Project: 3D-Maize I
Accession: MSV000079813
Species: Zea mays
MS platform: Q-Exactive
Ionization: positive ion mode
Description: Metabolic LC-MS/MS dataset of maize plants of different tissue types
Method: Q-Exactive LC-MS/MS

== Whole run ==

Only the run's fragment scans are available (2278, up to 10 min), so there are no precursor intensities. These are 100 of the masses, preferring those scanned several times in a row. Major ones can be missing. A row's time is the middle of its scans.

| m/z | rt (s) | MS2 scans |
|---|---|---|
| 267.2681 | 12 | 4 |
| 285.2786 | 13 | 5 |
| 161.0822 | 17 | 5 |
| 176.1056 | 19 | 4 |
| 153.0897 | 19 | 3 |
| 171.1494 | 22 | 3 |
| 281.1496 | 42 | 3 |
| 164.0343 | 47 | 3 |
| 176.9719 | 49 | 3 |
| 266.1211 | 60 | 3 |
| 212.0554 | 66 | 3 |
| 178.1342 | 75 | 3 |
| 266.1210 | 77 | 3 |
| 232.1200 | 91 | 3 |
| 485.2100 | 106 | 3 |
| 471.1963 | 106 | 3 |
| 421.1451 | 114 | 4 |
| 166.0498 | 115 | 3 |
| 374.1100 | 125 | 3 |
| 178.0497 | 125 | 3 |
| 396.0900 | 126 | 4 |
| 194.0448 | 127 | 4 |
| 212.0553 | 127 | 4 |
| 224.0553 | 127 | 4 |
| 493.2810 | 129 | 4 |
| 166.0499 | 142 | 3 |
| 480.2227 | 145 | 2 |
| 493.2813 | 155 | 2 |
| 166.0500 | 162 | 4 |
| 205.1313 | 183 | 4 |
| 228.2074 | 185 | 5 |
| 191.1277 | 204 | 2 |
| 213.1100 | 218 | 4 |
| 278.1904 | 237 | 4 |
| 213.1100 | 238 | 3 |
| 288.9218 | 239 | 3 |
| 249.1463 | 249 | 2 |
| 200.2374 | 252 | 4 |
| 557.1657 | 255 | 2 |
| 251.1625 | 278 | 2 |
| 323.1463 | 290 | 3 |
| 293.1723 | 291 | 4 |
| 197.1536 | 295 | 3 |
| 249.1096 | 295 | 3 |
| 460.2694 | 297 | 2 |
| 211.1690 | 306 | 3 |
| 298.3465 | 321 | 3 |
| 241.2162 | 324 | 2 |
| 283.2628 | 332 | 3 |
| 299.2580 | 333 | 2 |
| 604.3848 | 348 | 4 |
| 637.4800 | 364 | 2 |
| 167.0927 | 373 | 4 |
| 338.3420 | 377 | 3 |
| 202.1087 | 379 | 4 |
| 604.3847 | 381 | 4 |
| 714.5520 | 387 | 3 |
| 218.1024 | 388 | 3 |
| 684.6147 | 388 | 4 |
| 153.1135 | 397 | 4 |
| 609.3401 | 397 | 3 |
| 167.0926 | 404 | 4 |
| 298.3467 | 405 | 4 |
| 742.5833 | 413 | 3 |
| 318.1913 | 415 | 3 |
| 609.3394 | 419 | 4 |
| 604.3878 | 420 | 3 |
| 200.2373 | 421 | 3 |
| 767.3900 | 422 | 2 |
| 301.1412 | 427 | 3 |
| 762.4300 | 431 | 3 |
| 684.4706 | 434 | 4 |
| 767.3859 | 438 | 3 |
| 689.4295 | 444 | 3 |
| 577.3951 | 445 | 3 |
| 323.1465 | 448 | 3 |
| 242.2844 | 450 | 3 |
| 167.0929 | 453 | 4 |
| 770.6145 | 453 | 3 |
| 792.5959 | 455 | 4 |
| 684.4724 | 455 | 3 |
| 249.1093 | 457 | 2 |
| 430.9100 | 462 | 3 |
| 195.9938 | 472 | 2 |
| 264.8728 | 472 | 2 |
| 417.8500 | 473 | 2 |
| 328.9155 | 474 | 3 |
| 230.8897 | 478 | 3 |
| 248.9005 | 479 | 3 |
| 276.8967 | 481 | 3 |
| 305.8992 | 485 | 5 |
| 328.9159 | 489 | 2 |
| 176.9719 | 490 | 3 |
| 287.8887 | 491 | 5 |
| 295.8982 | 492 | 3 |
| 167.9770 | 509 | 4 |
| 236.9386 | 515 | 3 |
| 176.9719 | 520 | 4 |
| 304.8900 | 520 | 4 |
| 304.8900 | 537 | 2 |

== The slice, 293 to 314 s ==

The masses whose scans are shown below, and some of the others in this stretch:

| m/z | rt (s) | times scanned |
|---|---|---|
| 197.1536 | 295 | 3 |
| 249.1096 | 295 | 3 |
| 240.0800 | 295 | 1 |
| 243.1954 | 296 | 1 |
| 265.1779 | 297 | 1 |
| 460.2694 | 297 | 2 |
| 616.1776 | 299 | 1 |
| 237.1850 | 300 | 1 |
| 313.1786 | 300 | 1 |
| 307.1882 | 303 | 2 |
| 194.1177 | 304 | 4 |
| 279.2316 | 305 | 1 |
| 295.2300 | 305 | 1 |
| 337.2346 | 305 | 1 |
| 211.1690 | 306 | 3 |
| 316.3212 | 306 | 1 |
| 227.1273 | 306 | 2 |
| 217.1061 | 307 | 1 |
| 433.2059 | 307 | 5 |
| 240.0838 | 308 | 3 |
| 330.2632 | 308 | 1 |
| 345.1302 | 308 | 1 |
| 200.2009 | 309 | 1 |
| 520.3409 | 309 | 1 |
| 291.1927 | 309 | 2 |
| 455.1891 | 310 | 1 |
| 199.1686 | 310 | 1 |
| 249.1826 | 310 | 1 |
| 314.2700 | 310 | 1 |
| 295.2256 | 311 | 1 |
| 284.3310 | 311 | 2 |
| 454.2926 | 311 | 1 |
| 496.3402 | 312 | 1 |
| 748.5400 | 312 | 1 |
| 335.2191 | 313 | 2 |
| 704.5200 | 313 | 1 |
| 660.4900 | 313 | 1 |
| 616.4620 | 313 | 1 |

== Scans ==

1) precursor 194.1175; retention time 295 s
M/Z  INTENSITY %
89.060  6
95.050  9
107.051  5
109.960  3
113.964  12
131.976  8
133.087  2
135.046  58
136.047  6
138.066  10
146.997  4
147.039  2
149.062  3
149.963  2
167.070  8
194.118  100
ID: The ion is C11H16NO2+.

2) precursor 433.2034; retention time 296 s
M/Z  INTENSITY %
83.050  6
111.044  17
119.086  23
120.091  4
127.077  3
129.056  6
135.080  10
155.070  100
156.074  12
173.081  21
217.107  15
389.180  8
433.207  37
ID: Fragments with one fitting formula: 119.086 C9H11+, 111.044 C6H7O2+, 83.050 C5H7O+.

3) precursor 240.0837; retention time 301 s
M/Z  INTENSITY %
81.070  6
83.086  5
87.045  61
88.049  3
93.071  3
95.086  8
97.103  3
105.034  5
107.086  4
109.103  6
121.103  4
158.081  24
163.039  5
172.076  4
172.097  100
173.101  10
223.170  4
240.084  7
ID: Ion C9H15NNaO5+, likely [M+Na]+ of C9H15NO5; structure open. Another ion of the same compound would help confirm this. (p = 0.86)

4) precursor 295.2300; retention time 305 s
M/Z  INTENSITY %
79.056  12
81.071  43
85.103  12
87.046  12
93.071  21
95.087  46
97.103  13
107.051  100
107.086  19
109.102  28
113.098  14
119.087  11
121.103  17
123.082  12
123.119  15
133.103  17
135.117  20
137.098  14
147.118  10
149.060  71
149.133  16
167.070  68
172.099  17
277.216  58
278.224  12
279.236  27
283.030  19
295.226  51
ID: Fragments with one fitting formula: 81.071 C6H9+.

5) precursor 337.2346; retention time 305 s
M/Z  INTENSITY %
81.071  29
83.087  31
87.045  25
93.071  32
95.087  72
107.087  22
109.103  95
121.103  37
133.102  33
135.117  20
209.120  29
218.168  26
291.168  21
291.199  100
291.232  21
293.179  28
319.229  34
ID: Fragments with one fitting formula: 135.117 C10H15+, 133.102 C10H13+, 107.087 C8H11+.

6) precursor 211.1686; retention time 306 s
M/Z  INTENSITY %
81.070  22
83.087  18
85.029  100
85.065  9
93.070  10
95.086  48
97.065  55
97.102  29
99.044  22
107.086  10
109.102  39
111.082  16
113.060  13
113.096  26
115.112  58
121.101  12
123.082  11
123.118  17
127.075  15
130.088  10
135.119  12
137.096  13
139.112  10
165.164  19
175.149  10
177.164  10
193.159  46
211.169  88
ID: Precursor loses H2O to 193.159, CH2O2 to 165.164. Ion C13H23O2+, likely [M+H]+ of C13H22O2; structure open. (p = 0.77)

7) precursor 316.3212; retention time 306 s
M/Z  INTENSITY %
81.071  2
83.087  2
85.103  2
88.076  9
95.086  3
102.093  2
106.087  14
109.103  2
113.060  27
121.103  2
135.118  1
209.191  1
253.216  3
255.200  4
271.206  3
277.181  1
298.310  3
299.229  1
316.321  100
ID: The ion is C19H42NO2+.

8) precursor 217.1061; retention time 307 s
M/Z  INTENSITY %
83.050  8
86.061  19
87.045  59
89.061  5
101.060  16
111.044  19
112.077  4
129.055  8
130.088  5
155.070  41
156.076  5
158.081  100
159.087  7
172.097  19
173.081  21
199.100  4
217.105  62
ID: Fragments with one fitting formula: 129.055 C6H9O3+, 111.044 C6H7O2+, 101.060 C5H9O2+, 87.045 C4H7O2+, 86.061 C4H8NO+.

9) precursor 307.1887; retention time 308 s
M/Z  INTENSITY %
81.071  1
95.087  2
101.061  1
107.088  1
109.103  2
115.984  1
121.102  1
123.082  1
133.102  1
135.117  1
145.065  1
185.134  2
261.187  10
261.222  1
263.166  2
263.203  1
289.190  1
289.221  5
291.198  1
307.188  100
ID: Best ion formula, uncertain: C16H28NaO4+. A better scan would help confirm this.

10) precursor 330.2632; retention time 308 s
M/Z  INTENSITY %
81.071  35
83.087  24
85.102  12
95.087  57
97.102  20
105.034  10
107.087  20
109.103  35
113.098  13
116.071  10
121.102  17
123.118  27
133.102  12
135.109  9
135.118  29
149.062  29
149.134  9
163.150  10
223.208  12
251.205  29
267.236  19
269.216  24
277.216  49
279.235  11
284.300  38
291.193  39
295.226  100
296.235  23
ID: Precursor loses H2O + NH3 to 295.226. Best ion formula, uncertain: C18H36NO4+.

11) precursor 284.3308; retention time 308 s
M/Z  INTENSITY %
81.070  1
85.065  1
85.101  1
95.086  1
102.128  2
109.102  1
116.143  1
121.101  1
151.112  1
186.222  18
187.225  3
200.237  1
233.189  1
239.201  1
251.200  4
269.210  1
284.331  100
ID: Best ion formula, uncertain: C19H42N+. (p = 0.77) Likely class: Organonitrogen compounds.

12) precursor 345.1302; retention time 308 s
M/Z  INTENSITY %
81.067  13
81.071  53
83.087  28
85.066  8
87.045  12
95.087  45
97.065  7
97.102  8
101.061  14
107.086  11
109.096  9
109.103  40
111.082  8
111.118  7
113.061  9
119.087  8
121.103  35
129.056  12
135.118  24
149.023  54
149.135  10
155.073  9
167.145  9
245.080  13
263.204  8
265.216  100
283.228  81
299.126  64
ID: Precursor loses CH2O2 to 299.126. Fragments with one fitting formula: 135.118 C10H15+, 119.087 C9H11+, 113.061 C6H9O2+, 111.118 C8H15+, 107.086 C8H11+.

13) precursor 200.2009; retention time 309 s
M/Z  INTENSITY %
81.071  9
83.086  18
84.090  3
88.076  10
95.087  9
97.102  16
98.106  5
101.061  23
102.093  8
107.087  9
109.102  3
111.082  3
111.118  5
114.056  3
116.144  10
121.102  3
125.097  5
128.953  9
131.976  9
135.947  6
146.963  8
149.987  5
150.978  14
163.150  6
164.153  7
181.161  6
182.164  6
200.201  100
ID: Ion C12H26NO+, likely [M+H]+ of C12H25NO; structure open.

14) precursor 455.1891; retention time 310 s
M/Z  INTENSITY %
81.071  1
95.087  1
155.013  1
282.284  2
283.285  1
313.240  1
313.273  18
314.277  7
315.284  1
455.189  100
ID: The ion is C20H32NaO10+. Another ion of the same compound would help confirm this.

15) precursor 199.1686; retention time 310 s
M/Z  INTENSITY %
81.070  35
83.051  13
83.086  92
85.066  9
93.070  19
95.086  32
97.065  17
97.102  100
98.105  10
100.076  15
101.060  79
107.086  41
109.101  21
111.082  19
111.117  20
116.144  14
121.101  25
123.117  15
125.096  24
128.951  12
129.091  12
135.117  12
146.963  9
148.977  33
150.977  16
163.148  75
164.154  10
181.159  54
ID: The ion is C12H23O2+. (p = 0.92)

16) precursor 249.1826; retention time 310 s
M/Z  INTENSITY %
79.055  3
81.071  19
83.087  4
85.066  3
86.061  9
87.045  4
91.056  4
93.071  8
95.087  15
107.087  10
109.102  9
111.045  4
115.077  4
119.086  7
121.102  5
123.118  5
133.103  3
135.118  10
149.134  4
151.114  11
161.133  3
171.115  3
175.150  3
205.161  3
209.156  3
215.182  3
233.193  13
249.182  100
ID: The ion is C14H26NaO2+. Another ion of the same compound would help confirm this.

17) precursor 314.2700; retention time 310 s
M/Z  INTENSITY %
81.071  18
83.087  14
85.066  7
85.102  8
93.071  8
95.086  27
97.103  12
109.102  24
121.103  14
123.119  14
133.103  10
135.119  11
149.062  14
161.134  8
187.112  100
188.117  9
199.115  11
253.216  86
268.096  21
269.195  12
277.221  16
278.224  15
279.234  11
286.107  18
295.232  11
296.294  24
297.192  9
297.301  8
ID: Precursor loses H2O + NH3 to 279.234. Fragments with one fitting formula: 109.102 C8H13+, 95.086 C7H11+, 85.102 C6H13+, 85.066 C5H9O+.

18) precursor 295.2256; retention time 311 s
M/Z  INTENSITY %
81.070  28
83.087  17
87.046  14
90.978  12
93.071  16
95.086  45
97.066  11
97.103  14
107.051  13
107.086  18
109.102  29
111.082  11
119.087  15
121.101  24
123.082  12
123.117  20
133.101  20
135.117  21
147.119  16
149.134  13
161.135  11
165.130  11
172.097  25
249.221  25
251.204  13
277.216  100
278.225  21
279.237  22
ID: Precursor loses H2O to 277.216, CH2O2 to 249.221. The ion is C18H31O3+.

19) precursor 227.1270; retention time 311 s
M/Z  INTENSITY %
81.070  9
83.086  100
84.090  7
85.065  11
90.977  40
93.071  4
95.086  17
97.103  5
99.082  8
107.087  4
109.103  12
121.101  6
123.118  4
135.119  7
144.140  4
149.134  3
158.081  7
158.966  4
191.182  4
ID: Precursor loses C5H8O4 to 95.086. Ion C12H19O4+, likely [M+H]+ of C12H18O4; structure open. A better scan would help confirm this. (p = 0.79)

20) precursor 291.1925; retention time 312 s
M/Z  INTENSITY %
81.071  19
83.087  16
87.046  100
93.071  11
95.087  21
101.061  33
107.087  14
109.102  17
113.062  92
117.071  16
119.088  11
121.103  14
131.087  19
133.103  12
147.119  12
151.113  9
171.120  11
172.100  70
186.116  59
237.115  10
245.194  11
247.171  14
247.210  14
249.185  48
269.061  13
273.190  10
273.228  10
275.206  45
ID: Fragments with one fitting formula: 151.113 C10H15O+.

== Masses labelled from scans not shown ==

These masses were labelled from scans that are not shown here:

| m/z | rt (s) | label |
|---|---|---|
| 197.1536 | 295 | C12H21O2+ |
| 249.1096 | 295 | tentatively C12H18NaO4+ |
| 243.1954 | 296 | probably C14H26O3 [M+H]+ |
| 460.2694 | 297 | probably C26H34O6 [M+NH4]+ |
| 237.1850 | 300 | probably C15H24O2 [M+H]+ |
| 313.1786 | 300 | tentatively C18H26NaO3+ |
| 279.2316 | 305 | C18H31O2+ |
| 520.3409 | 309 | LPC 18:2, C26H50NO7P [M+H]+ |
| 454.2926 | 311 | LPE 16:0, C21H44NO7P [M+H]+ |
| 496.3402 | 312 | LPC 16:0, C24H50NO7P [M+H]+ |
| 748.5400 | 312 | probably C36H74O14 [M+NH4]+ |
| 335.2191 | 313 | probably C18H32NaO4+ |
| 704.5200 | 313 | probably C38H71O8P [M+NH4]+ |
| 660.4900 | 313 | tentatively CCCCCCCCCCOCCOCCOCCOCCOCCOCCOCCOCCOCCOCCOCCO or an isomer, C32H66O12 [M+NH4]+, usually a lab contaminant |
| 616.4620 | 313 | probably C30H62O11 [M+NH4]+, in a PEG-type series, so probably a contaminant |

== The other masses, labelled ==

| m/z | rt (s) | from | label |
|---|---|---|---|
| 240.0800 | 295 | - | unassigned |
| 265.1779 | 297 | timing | probably [M+Na]+ of the molecule that gives 243.1954 (C14H26O3) |
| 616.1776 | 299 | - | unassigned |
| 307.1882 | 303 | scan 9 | tentatively C16H28NaO4+ |
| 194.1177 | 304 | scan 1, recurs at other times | probably C11H16NO2+ (perhaps background, or a peak's tail) |
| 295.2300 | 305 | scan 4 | unassigned |
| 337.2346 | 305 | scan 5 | unassigned |
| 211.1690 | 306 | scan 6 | probably C13H22O2 [M+H]+ |
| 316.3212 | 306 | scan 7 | probably C19H42NO2+ |
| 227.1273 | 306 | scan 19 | probably C12H18O4 [M+H]+ |
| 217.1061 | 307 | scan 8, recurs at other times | unassigned (perhaps background, or a peak's tail) |
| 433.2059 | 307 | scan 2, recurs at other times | unassigned (perhaps background, or a peak's tail) |
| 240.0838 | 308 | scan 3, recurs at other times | probably C9H15NO5 [M+Na]+ (perhaps background, or a peak's tail) |
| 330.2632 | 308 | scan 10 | tentatively C18H36NO4+ |
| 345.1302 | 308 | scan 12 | unassigned |
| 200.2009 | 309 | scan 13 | probably C12H25NO [M+H]+ |
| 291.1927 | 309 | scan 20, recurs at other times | unassigned (perhaps background, or a peak's tail) |
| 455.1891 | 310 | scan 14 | probably C20H32NaO10+ |
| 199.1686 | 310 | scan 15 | C12H23O2+ |
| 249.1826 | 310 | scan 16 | probably C14H26NaO2+ |
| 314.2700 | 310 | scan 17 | unassigned |
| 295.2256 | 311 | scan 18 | probably C18H31O3+ |
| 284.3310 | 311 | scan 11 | tentatively C19H42N+ |

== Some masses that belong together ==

- At 296 s, 2 masses probably come from one molecule, C14H26O3: 243.1954 [M+H]+ and 265.1779 [M+Na]+.